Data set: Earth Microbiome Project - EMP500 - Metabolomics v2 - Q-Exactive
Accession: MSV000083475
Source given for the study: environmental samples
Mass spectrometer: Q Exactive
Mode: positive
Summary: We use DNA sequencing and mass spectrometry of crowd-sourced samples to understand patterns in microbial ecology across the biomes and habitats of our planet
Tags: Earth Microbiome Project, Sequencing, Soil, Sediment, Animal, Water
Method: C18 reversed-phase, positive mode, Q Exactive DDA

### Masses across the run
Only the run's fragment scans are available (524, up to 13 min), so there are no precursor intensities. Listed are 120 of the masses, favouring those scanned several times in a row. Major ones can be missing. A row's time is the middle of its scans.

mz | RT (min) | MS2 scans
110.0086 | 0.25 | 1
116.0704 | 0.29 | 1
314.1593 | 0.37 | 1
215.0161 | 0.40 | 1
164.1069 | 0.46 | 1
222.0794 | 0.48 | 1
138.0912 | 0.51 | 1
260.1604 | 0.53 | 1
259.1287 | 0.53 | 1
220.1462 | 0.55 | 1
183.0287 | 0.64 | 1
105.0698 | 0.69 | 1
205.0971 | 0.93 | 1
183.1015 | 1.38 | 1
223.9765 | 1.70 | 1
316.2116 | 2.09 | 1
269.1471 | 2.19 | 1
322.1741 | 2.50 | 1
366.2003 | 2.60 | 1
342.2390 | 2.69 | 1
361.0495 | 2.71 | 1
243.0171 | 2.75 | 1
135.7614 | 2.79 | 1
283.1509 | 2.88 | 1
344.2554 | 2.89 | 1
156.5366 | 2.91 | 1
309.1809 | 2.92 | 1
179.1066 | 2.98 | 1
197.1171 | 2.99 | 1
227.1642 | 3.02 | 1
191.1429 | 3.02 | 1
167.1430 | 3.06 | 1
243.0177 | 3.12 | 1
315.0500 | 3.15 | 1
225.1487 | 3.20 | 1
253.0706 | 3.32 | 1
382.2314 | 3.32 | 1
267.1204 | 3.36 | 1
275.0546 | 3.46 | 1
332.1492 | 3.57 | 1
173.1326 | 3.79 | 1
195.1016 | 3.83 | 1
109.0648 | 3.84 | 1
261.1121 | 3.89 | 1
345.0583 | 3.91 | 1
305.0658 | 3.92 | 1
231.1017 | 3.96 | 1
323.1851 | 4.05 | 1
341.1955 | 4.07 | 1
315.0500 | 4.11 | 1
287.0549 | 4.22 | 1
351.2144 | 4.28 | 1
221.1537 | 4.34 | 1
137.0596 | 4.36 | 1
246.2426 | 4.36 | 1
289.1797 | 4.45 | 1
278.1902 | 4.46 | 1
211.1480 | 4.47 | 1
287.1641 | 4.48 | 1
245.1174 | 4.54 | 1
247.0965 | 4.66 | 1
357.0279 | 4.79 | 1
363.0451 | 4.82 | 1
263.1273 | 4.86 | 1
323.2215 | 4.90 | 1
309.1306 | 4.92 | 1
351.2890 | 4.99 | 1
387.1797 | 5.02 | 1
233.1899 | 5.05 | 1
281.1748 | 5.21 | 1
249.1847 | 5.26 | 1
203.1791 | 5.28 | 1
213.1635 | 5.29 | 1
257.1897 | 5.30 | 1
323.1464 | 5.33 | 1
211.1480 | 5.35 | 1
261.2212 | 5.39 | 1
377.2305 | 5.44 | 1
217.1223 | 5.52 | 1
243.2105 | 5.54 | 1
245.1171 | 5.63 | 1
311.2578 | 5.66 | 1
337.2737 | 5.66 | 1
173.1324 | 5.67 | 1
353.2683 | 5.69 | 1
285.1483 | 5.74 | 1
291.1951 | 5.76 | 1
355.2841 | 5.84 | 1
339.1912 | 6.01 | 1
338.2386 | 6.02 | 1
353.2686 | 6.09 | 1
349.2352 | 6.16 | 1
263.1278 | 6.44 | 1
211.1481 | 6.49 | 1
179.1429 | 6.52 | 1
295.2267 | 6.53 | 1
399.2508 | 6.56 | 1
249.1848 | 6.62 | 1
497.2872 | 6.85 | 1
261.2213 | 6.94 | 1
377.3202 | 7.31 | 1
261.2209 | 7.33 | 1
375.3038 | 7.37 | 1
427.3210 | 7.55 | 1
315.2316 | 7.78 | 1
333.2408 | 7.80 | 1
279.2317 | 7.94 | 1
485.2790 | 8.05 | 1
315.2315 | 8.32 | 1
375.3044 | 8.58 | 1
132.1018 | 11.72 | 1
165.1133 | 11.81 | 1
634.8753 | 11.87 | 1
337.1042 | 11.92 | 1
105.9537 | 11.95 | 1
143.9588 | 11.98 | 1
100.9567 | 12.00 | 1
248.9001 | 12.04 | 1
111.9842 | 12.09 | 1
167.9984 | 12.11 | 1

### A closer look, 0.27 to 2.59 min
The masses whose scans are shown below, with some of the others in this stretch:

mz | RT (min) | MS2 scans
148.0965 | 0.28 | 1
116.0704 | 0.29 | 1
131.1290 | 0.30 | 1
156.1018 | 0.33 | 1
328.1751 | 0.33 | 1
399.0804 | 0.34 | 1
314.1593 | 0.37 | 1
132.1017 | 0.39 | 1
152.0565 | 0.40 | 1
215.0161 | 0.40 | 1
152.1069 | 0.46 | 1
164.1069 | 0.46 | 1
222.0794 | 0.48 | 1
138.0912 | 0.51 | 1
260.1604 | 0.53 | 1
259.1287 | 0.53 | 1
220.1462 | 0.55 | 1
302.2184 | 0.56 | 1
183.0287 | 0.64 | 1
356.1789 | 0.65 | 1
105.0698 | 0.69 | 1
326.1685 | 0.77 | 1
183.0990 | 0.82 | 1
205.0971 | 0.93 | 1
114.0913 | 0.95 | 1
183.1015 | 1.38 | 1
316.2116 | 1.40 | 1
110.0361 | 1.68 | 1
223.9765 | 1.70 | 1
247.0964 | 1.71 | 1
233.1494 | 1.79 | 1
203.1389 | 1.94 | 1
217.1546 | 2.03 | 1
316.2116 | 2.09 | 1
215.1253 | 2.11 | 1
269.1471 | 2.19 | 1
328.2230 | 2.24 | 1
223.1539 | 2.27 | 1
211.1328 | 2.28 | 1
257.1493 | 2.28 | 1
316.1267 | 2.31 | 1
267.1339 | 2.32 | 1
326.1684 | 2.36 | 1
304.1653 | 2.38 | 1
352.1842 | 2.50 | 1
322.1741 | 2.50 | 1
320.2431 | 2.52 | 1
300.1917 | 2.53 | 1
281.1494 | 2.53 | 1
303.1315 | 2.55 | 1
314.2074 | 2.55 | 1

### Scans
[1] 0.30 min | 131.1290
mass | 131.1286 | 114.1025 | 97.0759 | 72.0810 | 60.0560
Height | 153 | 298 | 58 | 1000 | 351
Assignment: Agmatine, N=C(N)NCCCCN; C5H14N4, [M+H]+. No standard was run.
Peak formulas, by exact mass:
  131.1286: C5H15N4+ precursor
  114.1025: C5H12N3+
  72.0810: C4H10N+ (piece *CCCCN)
Possible structures for C5H14N4 [M+H]+ (probability):
  Agmatine, N=C(N)NCCCCN (95%)
  other (5%)

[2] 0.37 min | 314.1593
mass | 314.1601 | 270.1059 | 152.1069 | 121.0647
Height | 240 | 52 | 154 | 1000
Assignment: Ion C15H24NO6+, likely [M+H]+ of C15H23NO6; structure open.
Peak formulas, by exact mass:
  314.1601: C15H24NO6+ precursor
  152.1069: C9H14NO+
  121.0647: C8H9O+
Possible structures for C15H23NO6 [M+H]+ (probability):
  CNCCc1ccc(OC2OC(CO)C(O)C(O)C2O)cc1 (in silico) (23%)
  other (77%)

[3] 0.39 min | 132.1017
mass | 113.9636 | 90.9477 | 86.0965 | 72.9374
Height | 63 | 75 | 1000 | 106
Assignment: Ion C6H14NO2+, likely [M+H]+ of C6H13NO2; structure open. Likely class: Carboxylic acids and derivatives.
Peak formulas, by exact mass:
  86.0965: C5H12N+
Possible structures for C6H13NO2 [M+H]+ (probability):
  Leucine, CC(C)CC(N)C(=O)O (14%)
  Isoleucine, CCC(C)C(N)C(=O)O (12%)
  Norleucine, CCCCC(N)C(=O)O (5%)
  other (69%)

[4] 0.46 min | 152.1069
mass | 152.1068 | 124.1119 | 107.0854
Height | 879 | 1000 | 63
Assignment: Ion C9H14NO+, likely [M+H]+ of C9H13NO; structure open.
Peak formulas, by exact mass:
  152.1068: C9H14NO+ precursor
  124.1119: C8H14N+
  107.0854: C8H11+

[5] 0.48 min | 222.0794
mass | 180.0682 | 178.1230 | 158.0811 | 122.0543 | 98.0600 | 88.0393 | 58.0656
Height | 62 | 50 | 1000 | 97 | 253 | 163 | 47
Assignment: Ion C8H16NO4S+, likely [M+H]+ of C8H15NO4S; structure open.
Peak formulas, by exact mass:
  180.0682: C6H14NO3S+
  158.0811: C7H12NO3+
  98.0600: C5H8NO+
  88.0393: C3H6NO2+
  58.0656: C3H8N+

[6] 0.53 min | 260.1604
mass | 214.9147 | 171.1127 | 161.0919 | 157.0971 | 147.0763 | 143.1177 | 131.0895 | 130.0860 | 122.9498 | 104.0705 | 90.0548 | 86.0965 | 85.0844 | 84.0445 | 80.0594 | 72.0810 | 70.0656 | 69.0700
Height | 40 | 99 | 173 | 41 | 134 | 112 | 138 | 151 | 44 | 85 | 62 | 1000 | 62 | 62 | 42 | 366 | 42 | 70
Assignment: Ion C11H22N3O4+, likely [M+H]+ of C11H21N3O4; structure open.
Peak formulas, by exact mass:
  171.1127: C8H15N2O2+
  161.0919: C6H13N2O3+
  157.0971: C7H13N2O2+
  147.0763: C5H11N2O3+
  143.1177: C7H15N2O+
  130.0860: C6H12NO2+
  104.0705: C4H10NO2+
  90.0548: C3H8NO2+
  86.0965: C5H12N+
  84.0445: C4H6NO+
  72.0810: C4H10N+
  70.0656: C4H8N+
  69.0700: C5H9+

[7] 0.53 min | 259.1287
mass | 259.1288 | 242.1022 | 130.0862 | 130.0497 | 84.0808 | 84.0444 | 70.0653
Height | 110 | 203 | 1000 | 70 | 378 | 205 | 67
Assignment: Ion C11H19N2O5+, likely [M+H]+ of C11H18N2O5; structure open.
Peak formulas, by exact mass:
  259.1288: C11H19N2O5+ precursor
  242.1022: C11H16NO5+
  130.0862: C6H12NO2+
  130.0497: C5H8NO3+
  84.0808: C5H10N+
  84.0444: C4H6NO+
  70.0653: C4H8N+
Possible structures for C11H18N2O5 [M+H]+ (probability):
  C=C(C)CC(NC(=O)CCC(N)C(=O)O)C(=O)O (in silico) (6%)
  CC=C(C)C(NC(=O)CCC(N)C(=O)O)C(=O)O (in silico) (5%)
  other (89%)

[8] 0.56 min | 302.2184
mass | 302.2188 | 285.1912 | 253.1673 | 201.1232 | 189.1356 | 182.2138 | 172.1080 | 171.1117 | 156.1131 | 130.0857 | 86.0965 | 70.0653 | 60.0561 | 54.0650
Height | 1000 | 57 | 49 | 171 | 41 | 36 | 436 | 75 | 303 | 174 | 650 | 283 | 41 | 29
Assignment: Ion C13H28N5O3+, likely [M+H]+ of C13H27N5O3; structure open.
Peak formulas, by exact mass:
  302.2188: C13H28N5O3+ precursor
  285.1912: C13H25N4O3+
  201.1232: C9H17N2O3+
  172.1080: C7H14N3O2+
  156.1131: C7H14N3O+
  130.0857: C6H12NO2+
  86.0965: C5H12N+
  70.0653: C4H8N+

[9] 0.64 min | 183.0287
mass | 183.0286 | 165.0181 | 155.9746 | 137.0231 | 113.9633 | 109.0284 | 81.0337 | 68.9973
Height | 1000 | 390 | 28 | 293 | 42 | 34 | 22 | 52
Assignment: Ion C8H7O5+, likely [M+H]+ of C8H6O5; structure open.
Peak formulas, by exact mass:
  183.0286: C8H7O5+ precursor
  165.0181: C8H5O4+
  137.0231: C7H5O3+
  109.0284: C6H5O2+
  81.0337: C5H5O+
  68.9973: C3HO2+
Possible structures for C8H6O5 [M+H]+ (probability):
  2,4,6-trihydroxy-1-benzofuran-3-one, O=C1c2c(O)cc(O)cc2OC1O (11%)
  O=C1OC(O)c2cc(O)cc(O)c21 (in silico) (11%)
  2-formyl-4,6-dihydroxybenzoic acid, O=Cc1cc(O)cc(O)c1C(=O)O (9%)
  other (69%)

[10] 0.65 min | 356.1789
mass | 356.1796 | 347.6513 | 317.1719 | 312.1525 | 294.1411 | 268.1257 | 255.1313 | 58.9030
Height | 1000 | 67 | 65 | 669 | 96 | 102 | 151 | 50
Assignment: Ion C14H27N3NaO6+, likely [M+Na]+ of C14H27N3O6; structure open.
Peak formulas, by exact mass:
  356.1796: C14H27N3NaO6+ precursor
  312.1525: C12H23N3NaO5+
  268.1257: C10H19N3NaO4+
  255.1313: C10H20N2NaO4+

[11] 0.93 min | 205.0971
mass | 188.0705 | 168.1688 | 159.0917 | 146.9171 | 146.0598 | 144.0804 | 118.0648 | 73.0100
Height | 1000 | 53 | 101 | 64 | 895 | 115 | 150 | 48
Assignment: C11H12N2O2, seen as [M+H]+. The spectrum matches Tryptophan, NC(Cc1c[nH]c2ccccc12)C(=O)O (MSI level 2). Alternative with the same formula: O=C(O)CNCc1c[nH]c2ccccc12.
Peak formulas, by exact mass:
  188.0705: C11H10NO2+
  159.0917: C10H11N2+
  146.0598: C9H8NO+
  144.0804: C10H10N+
  118.0648: C8H8N+

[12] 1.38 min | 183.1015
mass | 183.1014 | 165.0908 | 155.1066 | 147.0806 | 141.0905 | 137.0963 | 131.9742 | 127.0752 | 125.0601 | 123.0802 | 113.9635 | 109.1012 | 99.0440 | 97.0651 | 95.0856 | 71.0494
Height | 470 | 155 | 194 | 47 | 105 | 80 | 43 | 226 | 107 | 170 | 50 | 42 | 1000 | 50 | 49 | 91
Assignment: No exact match. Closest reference: 4-Hydroxy-6-methyl-2-pyrone, Cc1cc(O)cc(=O)o1 ([M+H]+ 127.0390), shifted by +56.0626 (+C4H8). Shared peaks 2, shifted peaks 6. So [M+H]+ of C10H14O3. The formula is firmer than the structure.
Peak formulas, by exact mass:
  183.1014: C10H15O3+ precursor
  165.0908: C10H13O2+
  155.1066: C9H15O2+
  141.0905: C8H13O2+
  137.0963: C9H13O+
  125.0601: C7H9O2+
  123.0802: C8H11O+
  109.1012: C8H13+
  99.0440: C5H7O2+
  71.0494: C4H7O+

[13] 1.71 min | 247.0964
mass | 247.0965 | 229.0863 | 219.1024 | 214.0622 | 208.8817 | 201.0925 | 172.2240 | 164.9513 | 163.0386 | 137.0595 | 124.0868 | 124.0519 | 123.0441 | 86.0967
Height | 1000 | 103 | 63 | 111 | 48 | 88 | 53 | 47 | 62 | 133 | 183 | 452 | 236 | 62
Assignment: Possibly a dimer of the ion at 124.0519. Mass differences fit H2O to 229.0863, CO to 219.1024. Low-mass fragments fit 137.0595 C8H9O2+, 124.0868 C6H10N3+, 123.0441 C7H7O2+, 86.0967 C5H12N+.

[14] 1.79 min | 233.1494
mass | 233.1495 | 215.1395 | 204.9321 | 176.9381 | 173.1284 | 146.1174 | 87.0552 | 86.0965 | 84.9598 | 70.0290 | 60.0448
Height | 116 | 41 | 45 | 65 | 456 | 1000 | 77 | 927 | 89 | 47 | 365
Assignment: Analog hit: Serylleucine | CC(C)CC(NC(=O)C(N)CO)C(=O)O | [M+H]+ | delta +14.0157 | +CH2. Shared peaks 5, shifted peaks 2. Likely C10H20N2O4, observed as [M+H]+. Likely change: one more CH2 (methylated form or homolog). The formula is firmer than the structure.
Peak formulas, by exact mass:
  233.1495: C10H21N2O4+ precursor
  215.1395: C10H19N2O3+
  173.1284: C8H17N2O2+
  146.1174: C7H16NO2+
  87.0552: C3H7N2O+
  86.0965: C5H12N+
  60.0448: C2H6NO+

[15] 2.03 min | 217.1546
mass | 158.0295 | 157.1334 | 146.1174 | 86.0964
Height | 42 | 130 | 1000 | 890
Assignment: Ion C10H21N2O3+, likely [M+H]+ of C10H20N2O3; structure open.
Peak formulas, by exact mass:
  157.1334: C8H17N2O+
  146.1174: C7H16NO2+
  86.0964: C5H12N+

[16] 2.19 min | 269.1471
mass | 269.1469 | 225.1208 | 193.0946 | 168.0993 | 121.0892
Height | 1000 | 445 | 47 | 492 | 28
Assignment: Ion C11H22N2NaO4+, likely [M+Na]+ of C11H22N2O4; structure open.
Peak formulas, by exact mass:
  269.1469: C11H22N2NaO4+ precursor
  225.1208: C9H18N2NaO3+
  193.0946: C8H14N2NaO2+
  168.0993: C7H15NNaO2+
Possible structures for C11H22N2O4 [M+Na]+ (probability):
  COC(=O)C(CC(C)C)NC(=O)C(N)C(C)O (in silico) (9%)
  CCC(C)C(NC(=O)C(N)C(C)O)C(=O)OC (in silico) (3%)
  other (88%)

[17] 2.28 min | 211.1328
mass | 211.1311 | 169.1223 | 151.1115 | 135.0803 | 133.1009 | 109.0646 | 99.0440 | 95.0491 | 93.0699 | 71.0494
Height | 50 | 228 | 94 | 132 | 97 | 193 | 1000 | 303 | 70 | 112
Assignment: Composition C12H19O3+; not identified further.
Peak formulas, by exact mass:
  211.1311: C12H19O3+ precursor
  169.1223: C10H17O2+
  151.1115: C10H15O+
  135.0803: C9H11O+
  133.1009: C10H13+
  109.0646: C7H9O+
  99.0440: C5H7O2+
  95.0491: C6H7O+
  93.0699: C7H9+
  71.0494: C4H7O+

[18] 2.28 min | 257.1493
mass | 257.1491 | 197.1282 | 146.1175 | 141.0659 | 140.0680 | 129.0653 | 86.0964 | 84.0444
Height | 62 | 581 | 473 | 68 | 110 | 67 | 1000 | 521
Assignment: Ion C12H21N2O4+, likely [M+H]+ of C12H20N2O4; structure open.
Peak formulas, by exact mass:
  257.1491: C12H21N2O4+ precursor
  197.1282: C10H17N2O2+
  146.1175: C7H16NO2+
  141.0659: C6H9N2O2+
  129.0653: C5H9N2O2+
  86.0964: C5H12N+
  84.0444: C4H6NO+
Possible structures for C12H20N2O4 [M+H]+ (probability):
  Pyroglutamylleucine methyl ester, COC(=O)C(CC(C)C)NC(=O)C1CCC(=O)N1 (18%)
  other (82%)

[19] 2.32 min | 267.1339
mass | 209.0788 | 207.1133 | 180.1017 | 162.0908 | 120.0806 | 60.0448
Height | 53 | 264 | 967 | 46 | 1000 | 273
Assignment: Ion C13H19N2O4+, likely [M+H]+ of C13H18N2O4; structure open.
Peak formulas, by exact mass:
  207.1133: C11H15N2O2+
  180.1017: C10H14NO2+
  162.0908: C10H12NO+
  120.0806: C8H10N+
  60.0448: C2H6NO+
Possible structures for C13H18N2O4 [M+H]+ (probability):
  COC(=O)C(Cc1ccccc1)NC(=O)C(N)CO (in silico) (19%)
  COC(=O)C(Cc1ccccc1)NC(=O)C(O)CN (4%)
  other (77%)

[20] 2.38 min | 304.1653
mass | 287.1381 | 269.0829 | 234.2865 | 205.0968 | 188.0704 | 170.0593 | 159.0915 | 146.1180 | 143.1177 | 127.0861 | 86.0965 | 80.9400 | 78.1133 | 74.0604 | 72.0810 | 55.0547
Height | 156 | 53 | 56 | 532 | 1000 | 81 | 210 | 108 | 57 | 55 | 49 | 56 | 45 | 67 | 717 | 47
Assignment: [M+H]+ of C16H21N3O3. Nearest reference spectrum Val-trp, CC(C)C(N)C(=O)NC(Cc1c[nH]c2ccccc12)C(=O)O; the fit is partial, so an isomer is as likely.
Peak formulas, by exact mass:
  287.1381: C16H19N2O3+
  205.0968: C11H13N2O2+
  188.0704: C11H10NO2+
  170.0593: C11H8NO+
  159.0915: C10H11N2+
  143.1177: C7H15N2O+
  127.0861: C6H11N2O+
  86.0965: C5H12N+
  74.0604: C3H8NO+
  72.0810: C4H10N+
  55.0547: C4H7+

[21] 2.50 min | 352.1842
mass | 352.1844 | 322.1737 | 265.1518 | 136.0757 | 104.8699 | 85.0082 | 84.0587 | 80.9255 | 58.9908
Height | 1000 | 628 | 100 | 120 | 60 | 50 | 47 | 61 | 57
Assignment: Best ion formula, uncertain: C15H27N3NaO5+.
Peak formulas, by exact mass:
  352.1844: C15H27N3NaO5+ precursor
  322.1737: C14H25N3NaO4+
  265.1518: C12H22N2NaO3+
  136.0757: C8H10NO+

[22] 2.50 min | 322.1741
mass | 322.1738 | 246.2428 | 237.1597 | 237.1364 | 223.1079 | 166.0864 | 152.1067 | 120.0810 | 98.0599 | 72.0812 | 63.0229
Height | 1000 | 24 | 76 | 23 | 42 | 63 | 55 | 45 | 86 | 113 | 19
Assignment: Ion C14H25N3NaO4+, likely [M+Na]+ of C14H25N3O4; structure open. This ion alone may not settle the call.
Peak formulas, by exact mass:
  322.1738: C14H25N3NaO4+ precursor
  237.1597: C13H21N2O2+
  223.1079: C11H15N2O3+
  166.0864: C9H12NO2+
  152.1067: C9H14NO+
  120.0810: C8H10N+
  98.0599: C5H8NO+
  72.0812: C4H10N+
  63.0229: C5H3+

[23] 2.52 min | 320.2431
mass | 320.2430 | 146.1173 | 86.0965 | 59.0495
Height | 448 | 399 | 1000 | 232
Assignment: Best ion formula, uncertain: C16H34NO5+. This ion alone may not settle the call.
Peak formulas, by exact mass:
  320.2430: C16H34NO5+ precursor
  146.1173: C7H16NO2+
  86.0965: C5H12N+
  59.0495: C3H7O+

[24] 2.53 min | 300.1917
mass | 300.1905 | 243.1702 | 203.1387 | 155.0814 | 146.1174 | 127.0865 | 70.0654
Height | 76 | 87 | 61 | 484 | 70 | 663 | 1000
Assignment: Elutes with scan 22, and the two masses fit one molecule, C14H25N3O4, as [M+Na]+ there and [M+H]+ here. So this ion is probably C14H26N3O4+.
Peak formulas, by exact mass:
  300.1905: C14H26N3O4+ precursor
  243.1702: C12H23N2O3+
  203.1387: C9H19N2O3+
  155.0814: C7H11N2O2+
  146.1174: C7H16NO2+
  127.0865: C6H11N2O+
  70.0654: C4H8N+

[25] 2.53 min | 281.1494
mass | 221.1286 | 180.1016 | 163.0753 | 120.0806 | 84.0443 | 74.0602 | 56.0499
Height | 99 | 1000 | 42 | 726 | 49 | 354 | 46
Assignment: Level 3: related to the [M+H]+ ion of H-Thr-Phe-OH, CC(O)C(N)C(=O)NC(Cc1ccccc1)C(=O)O, with +CH2 (+14.0157 Da). 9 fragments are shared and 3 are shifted. That gives C14H20N2O4 ([M+H]+). Suggests one more CH2 (methylated form or homolog). The formula is firmer than the structure.
Peak formulas, by exact mass:
  221.1286: C12H17N2O2+
  180.1016: C10H14NO2+
  163.0753: C10H11O2+
  120.0806: C8H10N+
  84.0443: C4H6NO+
  74.0602: C3H8NO+
  56.0499: C3H6N+

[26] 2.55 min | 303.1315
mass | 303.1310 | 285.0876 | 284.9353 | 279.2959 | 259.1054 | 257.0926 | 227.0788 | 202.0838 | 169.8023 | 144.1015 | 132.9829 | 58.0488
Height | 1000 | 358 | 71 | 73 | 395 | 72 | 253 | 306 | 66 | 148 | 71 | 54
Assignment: Comes out with scan 25, and together they fit one molecule, C14H20N2O4, as [M+H]+ there and [M+Na]+ here. The ion is then C14H20N2NaO4+.
Peak formulas, by exact mass:
  303.1310: C14H20N2NaO4+ precursor
  259.1054: C12H16N2NaO3+
  227.0788: C11H12N2NaO2+
  202.0838: C10H13NNaO2+
  144.1015: C7H14NO2+

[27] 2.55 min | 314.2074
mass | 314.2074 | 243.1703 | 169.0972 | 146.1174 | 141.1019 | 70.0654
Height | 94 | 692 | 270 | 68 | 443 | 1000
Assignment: Ion C15H28N3O4+, likely [M+H]+ of C15H27N3O4; structure open.
Peak formulas, by exact mass:
  314.2074: C15H28N3O4+ precursor
  243.1703: C12H23N2O3+
  169.0972: C8H13N2O2+
  146.1174: C7H16NO2+
  141.1019: C7H13N2O+
  70.0654: C4H8N+

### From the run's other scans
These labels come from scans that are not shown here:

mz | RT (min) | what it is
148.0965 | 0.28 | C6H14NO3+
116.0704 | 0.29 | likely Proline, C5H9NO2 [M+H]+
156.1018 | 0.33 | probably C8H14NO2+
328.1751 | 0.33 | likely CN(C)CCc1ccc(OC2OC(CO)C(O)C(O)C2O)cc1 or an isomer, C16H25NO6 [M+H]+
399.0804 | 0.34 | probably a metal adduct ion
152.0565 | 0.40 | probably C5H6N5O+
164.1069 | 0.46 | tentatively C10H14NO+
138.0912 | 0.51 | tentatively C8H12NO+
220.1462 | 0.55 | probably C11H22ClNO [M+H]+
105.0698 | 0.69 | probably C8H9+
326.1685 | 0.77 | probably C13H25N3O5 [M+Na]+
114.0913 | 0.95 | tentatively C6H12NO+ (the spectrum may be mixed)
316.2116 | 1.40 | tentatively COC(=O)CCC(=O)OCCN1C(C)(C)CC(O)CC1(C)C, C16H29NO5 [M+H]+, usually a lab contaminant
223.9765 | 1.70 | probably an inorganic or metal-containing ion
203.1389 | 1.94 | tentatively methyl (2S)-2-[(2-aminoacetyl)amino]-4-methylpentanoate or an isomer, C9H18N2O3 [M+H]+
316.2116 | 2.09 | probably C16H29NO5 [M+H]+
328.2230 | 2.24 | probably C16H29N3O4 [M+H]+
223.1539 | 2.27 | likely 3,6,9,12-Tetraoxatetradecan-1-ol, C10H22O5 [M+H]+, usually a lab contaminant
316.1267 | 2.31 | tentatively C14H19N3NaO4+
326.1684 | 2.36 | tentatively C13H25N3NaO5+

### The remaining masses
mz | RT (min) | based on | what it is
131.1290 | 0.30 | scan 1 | Agmatine, C5H14N4 [M+H]+
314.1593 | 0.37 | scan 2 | probably C15H23NO6 [M+H]+
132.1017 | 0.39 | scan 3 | probably C6H13NO2 [M+H]+
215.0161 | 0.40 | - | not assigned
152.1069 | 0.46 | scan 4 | probably C9H13NO [M+H]+
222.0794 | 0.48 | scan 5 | probably C8H15NO4S [M+H]+
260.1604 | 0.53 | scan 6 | probably C11H21N3O4 [M+H]+
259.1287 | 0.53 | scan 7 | probably C11H18N2O5 [M+H]+
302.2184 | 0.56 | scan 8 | probably C13H27N5O3 [M+H]+
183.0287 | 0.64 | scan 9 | probably C8H6O5 [M+H]+
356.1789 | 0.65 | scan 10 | probably C14H27N3O6 [M+Na]+
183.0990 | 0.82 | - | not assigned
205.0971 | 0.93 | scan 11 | putatively Tryptophan or an isomer, C11H12N2O2 [M+H]+
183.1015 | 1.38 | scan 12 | probably C10H14O3 [M+H]+
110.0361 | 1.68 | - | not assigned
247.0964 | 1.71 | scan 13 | not assigned
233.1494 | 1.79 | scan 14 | probably C10H20N2O4 [M+H]+
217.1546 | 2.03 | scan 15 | probably C10H20N2O3 [M+H]+
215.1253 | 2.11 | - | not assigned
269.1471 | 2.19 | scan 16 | probably C11H22N2O4 [M+Na]+
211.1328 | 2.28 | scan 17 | C12H19O3+
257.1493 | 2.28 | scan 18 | probably C12H20N2O4 [M+H]+
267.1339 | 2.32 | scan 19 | probably C13H18N2O4 [M+H]+
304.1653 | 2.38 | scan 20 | tentatively Val-trp or an isomer, C16H21N3O3 [M+H]+
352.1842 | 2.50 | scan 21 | tentatively C15H27N3NaO5+
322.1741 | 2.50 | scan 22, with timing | probably [M+Na]+ of the molecule that gives 300.1917 (C14H25N3O4)
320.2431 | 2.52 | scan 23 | tentatively C16H34NO5+
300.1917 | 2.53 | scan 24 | probably C14H25N3O4 [M+H]+
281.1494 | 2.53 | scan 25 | probably C14H20N2O4 [M+H]+
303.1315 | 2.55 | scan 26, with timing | probably [M+Na]+ of the molecule that gives 281.1494 (C14H20N2O4)
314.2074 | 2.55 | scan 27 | probably C15H27N3O4 [M+H]+

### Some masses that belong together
- At 2.53 min, 2 masses probably come from one molecule, C14H25N3O4: 300.1917 [M+H]+ and 322.1741 [M+Na]+.
- At 2.53 min, 2 masses probably come from one molecule, C14H20N2O4: 281.1494 [M+H]+ and 303.1315 [M+Na]+.